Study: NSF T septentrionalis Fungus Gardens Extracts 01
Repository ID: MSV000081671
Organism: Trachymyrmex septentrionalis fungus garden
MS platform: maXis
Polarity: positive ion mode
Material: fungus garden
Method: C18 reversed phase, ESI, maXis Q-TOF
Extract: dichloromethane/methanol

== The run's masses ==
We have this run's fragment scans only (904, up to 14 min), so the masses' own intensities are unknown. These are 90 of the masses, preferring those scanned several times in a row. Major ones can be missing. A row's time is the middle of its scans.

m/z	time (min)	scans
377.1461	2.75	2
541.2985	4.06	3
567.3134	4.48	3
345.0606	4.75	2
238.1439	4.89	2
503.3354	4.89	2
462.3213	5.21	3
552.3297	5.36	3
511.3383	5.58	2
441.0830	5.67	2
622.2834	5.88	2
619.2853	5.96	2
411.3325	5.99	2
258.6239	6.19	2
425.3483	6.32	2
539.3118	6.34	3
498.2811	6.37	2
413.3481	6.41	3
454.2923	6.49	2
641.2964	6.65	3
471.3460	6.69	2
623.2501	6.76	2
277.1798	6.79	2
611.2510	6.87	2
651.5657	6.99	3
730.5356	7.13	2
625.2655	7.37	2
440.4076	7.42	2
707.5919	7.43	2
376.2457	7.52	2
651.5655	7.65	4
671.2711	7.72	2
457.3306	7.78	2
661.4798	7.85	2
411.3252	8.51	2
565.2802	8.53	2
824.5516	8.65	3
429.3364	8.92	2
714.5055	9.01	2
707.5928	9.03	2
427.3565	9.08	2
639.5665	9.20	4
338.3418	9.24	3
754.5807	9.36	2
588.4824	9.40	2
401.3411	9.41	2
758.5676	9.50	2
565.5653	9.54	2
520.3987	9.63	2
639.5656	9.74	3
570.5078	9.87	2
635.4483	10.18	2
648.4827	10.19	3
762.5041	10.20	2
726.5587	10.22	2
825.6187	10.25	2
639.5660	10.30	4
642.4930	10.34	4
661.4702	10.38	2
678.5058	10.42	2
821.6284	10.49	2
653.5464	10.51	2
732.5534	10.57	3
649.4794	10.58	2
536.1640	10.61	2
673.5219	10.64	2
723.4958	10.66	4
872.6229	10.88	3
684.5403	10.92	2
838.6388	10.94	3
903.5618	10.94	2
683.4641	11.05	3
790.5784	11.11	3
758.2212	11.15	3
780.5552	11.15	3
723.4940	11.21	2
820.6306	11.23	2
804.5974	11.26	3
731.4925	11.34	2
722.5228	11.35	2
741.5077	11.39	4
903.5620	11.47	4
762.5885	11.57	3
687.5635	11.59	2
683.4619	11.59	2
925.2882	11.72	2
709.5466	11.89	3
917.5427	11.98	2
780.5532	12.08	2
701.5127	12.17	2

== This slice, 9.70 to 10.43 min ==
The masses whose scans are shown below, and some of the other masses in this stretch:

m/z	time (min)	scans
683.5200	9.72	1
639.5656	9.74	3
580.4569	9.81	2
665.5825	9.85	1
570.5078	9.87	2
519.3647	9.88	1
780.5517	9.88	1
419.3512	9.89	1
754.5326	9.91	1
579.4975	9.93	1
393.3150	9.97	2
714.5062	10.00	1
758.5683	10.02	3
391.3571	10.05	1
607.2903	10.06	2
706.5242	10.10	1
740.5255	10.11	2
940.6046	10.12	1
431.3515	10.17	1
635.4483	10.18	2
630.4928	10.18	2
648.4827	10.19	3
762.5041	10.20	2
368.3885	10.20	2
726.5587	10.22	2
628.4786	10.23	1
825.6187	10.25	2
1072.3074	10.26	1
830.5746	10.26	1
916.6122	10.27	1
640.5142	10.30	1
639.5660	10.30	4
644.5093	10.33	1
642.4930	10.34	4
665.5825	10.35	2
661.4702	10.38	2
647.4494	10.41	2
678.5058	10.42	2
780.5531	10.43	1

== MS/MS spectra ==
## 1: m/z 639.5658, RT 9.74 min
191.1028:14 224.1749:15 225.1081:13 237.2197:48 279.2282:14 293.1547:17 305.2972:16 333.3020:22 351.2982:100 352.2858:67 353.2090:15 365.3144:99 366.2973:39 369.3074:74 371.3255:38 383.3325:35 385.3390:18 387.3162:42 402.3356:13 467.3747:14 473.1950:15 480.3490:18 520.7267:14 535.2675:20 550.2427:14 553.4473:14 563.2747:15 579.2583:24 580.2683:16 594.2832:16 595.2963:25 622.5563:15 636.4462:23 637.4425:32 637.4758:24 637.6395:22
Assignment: Tentative composition C38H75N2O5+.

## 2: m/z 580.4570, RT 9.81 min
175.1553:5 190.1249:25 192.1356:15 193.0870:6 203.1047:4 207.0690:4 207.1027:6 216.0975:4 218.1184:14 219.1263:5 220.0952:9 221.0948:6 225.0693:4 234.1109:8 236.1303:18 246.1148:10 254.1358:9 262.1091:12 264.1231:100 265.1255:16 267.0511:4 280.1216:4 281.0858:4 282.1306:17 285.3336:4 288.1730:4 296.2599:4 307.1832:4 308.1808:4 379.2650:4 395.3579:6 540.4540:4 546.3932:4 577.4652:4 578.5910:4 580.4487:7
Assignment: Tentative composition C34H62NO6+. Another ion of the same compound would help confirm this. Confidence 0.62.
Peak formulas, by exact mass: 264.1231 C14H18NO4+; 221.0948 C16H13O+; 218.1184 C13H16NO2+

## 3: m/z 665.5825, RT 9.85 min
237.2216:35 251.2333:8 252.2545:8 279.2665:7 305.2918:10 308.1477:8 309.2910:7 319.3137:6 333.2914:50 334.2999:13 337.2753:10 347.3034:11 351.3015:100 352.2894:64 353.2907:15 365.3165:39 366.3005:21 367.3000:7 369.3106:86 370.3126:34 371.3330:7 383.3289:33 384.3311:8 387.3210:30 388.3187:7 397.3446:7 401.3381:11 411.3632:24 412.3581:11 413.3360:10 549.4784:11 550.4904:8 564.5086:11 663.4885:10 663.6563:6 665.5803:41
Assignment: Likely formula C40H76N2O5 ([M+H]+, ion C40H77N2O5+). Confidence 0.93. Class: Carboxylic acids and derivatives.
Peak formulas, by exact mass: 665.5803 precursor; 549.4784 C37H61N2O+; 413.3360 C23H45N2O4+; 401.3381 C22H45N2O4+; 387.3210 C21H43N2O4+; 369.3106 C21H41N2O3+; 366.3005 C22H40NO3+; 365.3165 C22H41N2O2+; 351.3015 C21H39N2O2+; 309.2910 C19H37N2O+; 237.2216 C16H29O+
Ranked candidates for C40H76N2O5 [M+H]+: CCCCCCCCCCCCCC(CC(=O)NC(CCCN)C(=O)O)OC(=O)CCCCCCCCCC1CC1CCCCCC 21%; CCCCCCCCCC=CCCCCCCCC(=O)OC(CCCCCCCC)CCCCCCC(=O)NC(CCCN)C(=O)O 18%; other 61%

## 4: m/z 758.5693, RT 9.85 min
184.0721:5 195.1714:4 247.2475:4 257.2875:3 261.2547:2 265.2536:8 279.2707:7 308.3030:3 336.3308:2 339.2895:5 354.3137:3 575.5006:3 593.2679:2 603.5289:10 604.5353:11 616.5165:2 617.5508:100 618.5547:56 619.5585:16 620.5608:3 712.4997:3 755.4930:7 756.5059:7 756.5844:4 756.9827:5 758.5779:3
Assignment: Ion formula C42H81NO8P+; adduct and structure open. Confidence 0.99. Class: Glycerophospholipids.
Peak formulas, by exact mass: 618.5547 C40H74O4+•; 617.5508 C40H73O4+; 339.2895 C21H39O3+; 265.2536 C18H33O+

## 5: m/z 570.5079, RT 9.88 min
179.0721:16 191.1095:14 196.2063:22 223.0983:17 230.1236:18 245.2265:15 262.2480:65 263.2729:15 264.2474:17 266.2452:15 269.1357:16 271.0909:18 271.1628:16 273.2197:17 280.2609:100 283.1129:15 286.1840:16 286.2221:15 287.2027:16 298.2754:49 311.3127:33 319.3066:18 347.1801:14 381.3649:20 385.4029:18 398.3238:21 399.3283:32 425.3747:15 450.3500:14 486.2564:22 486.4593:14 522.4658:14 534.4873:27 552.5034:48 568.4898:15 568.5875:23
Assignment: Tentative composition C34H68NO5+.

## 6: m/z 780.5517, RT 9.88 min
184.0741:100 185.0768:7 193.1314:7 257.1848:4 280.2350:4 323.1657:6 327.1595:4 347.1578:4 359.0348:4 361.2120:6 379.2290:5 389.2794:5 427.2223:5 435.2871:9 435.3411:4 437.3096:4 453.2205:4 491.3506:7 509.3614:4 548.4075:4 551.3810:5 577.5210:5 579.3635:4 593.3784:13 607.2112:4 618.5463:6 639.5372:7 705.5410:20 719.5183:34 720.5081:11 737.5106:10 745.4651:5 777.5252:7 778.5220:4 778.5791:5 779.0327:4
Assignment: Ion formula C42H80NNaO8P+; adduct and structure open. Another ion of the same compound would help confirm this. Confidence 0.96.
Peak formulas, by exact mass: 737.5106 C40H75NaO8P+ (loss of C2H5N); 720.5081 C40H74NaO7P+•; 719.5183 C40H75NNaO6P+•; 618.5463 C39H72NO4+; 593.3784 C31H57NNaO6P+•; 491.3506 C26H52O6P+; 435.2871 C22H44O6P+; 347.1578 C14H29NaO6P+

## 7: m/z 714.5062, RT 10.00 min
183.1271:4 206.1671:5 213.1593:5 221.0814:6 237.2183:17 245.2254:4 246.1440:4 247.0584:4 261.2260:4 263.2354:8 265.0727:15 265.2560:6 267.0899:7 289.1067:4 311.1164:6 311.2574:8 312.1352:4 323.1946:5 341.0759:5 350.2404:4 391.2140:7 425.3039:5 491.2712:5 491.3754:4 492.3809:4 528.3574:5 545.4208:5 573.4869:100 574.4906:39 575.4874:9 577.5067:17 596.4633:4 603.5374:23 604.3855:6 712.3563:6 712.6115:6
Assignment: phosphatidylethanolamine; PE 34:3; C39H72NO8P; [M+H]+.
Peak formulas, by exact mass: 596.4633 C31H67NO7P+; 577.5067 C36H67NO4+•; 573.4869 C37H65O4+; 545.4208 C34H57O5+; 492.3809 C26H55NO5P+; 425.3039 C21H46O6P+; 312.1352 C15H23NO4P+; 311.2574 C19H35O3+; 289.1067 C16H17O5+; 247.0584 C6H16O8P+; 245.2254 C18H29+; 221.0814 C12H13O4+

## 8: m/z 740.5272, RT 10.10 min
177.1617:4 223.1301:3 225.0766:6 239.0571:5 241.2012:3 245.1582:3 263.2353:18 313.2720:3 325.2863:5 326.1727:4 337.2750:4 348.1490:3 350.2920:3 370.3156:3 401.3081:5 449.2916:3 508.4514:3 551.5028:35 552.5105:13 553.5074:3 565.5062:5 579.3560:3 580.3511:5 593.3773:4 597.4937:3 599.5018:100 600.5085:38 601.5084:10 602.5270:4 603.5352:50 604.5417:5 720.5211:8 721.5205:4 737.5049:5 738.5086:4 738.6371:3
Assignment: Tentative composition C37H70N7O8+. This spectrum alone may not be enough to confirm it. Confidence 0.57.
Peak formulas, by exact mass: 599.5018 C35H63N6O2+; 593.3773 C32H53N2O8+; 565.5062 C33H65N4O3+; 552.5105 C33H66N3O3+; 263.2353 C16H29N3+•; 239.0571 C12H7N4O2+

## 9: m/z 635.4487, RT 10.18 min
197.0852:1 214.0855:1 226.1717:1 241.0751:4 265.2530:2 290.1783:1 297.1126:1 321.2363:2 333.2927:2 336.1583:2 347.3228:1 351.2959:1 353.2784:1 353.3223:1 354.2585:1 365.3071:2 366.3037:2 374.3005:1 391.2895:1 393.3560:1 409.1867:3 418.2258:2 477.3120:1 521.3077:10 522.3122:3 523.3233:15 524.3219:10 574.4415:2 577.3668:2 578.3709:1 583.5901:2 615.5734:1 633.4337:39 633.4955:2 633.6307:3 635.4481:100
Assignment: Tentative composition C35H64NaO8+. Another ion of the same compound would help confirm this.

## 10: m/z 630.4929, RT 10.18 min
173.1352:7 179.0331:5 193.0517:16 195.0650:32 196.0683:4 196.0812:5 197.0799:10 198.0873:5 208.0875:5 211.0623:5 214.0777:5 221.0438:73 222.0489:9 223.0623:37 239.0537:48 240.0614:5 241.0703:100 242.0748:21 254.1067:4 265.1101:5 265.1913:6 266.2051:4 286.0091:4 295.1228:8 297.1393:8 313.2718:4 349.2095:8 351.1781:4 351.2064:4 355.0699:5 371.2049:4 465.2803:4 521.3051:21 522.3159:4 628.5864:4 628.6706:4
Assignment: Tentative composition C35H68NO8+. A better scan would help confirm this. Confidence 0.83.
Peak formulas, by exact mass: 241.0703 C11H13O6+; 239.0537 C11H11O6+; 221.0438 C11H9O5+; 197.0799 C10H13O4+; 196.0812 C6H14NO6+; 195.0650 C10H11O4+; 179.0331 C9H7O4+

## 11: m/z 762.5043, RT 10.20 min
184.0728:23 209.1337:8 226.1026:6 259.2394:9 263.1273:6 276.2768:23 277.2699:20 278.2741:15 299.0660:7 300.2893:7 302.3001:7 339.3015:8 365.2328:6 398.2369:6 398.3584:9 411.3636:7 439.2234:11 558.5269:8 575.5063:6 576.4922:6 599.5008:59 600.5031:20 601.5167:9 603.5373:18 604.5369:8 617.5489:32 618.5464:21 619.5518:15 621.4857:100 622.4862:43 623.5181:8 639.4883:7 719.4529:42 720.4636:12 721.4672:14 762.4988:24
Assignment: Tentative composition C41H74NNaO8P+. Confidence 0.74. Class: Glycerophospholipids.
Peak formulas, by exact mass: 762.4988 precursor; 721.4672 C38H69NNaO8P+•; 639.4883 C39H69NaO3P+; 623.5181 C38H72O4P+; 618.5464 C39H72NO4+; 411.3636 C29H47O+; 365.2328 C21H33O5+; 300.2893 C18H38NO2+; 299.0660 C11H17NaO6P+; 263.1273 C15H19O4+

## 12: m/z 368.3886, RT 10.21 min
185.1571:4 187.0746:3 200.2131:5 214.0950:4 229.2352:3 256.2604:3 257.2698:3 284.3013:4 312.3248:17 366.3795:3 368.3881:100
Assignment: Tentative composition C24H50NO+.

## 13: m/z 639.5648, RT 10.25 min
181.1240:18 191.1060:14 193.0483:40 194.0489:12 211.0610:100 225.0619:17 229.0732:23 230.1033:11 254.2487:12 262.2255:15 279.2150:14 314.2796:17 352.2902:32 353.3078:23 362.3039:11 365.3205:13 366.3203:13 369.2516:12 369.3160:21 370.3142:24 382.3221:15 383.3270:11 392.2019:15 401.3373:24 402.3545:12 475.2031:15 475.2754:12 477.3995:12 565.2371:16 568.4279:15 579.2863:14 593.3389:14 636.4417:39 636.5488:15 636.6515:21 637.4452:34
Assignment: Tentative composition C38H75N2O5+. A better scan would help confirm this.

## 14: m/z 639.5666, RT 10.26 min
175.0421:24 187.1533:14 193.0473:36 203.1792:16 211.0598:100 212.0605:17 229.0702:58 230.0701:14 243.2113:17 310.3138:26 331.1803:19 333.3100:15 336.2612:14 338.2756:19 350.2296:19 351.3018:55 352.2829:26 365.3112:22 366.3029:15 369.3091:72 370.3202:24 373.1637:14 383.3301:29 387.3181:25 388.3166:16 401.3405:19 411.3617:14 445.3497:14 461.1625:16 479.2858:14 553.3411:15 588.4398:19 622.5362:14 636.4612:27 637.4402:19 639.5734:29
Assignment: Tentative composition C38H75N2O5+.

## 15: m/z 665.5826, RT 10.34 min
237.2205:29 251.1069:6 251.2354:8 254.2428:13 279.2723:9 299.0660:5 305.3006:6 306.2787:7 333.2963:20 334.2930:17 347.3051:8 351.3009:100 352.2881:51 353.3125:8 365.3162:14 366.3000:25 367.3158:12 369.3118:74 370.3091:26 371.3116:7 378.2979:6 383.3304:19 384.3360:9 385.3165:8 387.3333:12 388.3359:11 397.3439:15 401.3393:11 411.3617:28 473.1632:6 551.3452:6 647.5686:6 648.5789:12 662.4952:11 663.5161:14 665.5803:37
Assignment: Tentative composition C40H77N2O5+. Confidence 0.81.
Peak formulas, by exact mass: 665.5803 precursor; 648.5789 C40H76N2O4+•; 647.5686 C40H75N2O4+ (loss of H2O); 397.3439 C23H45N2O3+; 369.3118 C21H41N2O3+; 366.3000 C22H40NO3+; 365.3162 C22H41N2O2+; 352.2881 C24H36N2+•; 351.3009 C21H39N2O2+; 347.3051 C22H39N2O+; 306.2787 C20H36NO+; 237.2205 C16H29O+

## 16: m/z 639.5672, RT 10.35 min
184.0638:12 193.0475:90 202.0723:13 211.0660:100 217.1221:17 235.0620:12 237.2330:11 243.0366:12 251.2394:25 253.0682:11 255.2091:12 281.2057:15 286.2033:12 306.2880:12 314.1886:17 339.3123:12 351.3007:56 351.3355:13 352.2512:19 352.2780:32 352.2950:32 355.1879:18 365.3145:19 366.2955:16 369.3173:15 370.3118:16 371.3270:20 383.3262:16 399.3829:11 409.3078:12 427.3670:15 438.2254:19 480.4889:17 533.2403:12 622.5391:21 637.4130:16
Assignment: Tentative composition C38H75N2O5+. A better scan would help confirm this.

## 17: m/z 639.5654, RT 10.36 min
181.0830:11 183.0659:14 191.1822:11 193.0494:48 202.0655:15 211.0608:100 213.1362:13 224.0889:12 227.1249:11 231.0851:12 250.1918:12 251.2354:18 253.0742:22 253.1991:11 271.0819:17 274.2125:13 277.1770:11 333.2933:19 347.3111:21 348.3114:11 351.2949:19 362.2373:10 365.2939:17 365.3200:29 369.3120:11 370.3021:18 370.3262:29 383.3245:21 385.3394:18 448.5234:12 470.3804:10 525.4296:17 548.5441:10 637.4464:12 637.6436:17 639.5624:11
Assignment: Tentative composition C38H75N2O5+. A better scan would help confirm this.

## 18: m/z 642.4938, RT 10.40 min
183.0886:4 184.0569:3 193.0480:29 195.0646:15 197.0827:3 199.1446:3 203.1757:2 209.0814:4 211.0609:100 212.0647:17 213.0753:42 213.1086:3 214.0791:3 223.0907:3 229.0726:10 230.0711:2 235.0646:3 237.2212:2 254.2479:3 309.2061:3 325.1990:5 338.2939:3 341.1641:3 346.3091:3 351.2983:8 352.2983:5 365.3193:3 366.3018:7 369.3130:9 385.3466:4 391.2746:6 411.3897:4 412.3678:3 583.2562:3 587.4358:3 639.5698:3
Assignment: Likely formula C36H64O8 ([M+NH4]+, ion C36H68NO8+). Another ion of the same compound would help confirm this. Confidence 0.75.
Peak formulas, by exact mass: 352.2983 C25H38N+; 213.0753 C10H13O5+; 211.0609 C10H11O5+; 209.0814 C11H13O4+; 195.0646 C10H11O4+

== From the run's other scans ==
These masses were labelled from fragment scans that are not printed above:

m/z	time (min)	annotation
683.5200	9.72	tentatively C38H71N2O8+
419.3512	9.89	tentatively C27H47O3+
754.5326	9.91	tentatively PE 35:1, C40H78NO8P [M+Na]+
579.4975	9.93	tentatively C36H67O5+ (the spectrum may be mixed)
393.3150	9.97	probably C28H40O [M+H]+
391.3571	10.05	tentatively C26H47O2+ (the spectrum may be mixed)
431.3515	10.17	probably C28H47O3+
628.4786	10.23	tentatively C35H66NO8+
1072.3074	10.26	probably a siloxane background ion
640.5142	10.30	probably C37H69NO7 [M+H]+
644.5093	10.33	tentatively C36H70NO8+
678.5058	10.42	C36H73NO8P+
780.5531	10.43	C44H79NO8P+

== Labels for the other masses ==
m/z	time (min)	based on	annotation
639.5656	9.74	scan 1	tentatively C38H75N2O5+
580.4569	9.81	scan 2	tentatively C34H62NO6+
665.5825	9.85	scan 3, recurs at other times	probably C40H76N2O5 [M+H]+ (perhaps background, or a peak's tail)
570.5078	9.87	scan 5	tentatively C34H68NO5+
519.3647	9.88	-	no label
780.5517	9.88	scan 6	probably C42H80NNaO8P+
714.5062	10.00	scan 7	PE 34:3, C39H72NO8P [M+H]+
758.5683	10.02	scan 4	C42H81NO8P+
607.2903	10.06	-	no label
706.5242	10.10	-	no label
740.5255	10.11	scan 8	tentatively C37H70N7O8+
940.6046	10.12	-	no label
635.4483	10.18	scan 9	tentatively C35H64NaO8+
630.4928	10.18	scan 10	tentatively C35H68NO8+
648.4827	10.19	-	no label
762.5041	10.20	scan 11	tentatively C41H74NNaO8P+
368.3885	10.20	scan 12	tentatively C24H50NO+
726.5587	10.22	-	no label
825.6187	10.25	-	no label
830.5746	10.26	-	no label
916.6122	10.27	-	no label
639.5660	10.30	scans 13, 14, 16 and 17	tentatively C38H75N2O5+
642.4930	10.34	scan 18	probably C36H64O8 [M+NH4]+
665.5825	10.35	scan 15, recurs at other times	tentatively C40H77N2O5+ (perhaps background, or a peak's tail)
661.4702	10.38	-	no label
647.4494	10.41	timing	probably [M+Na]+ of the molecule that gives 642.4930 (C36H64O8)

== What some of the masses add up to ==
- At 10.34 min, 2 masses probably come from one molecule, C36H64O8: 642.4930 [M+NH4]+ and 647.4494 [M+Na]+.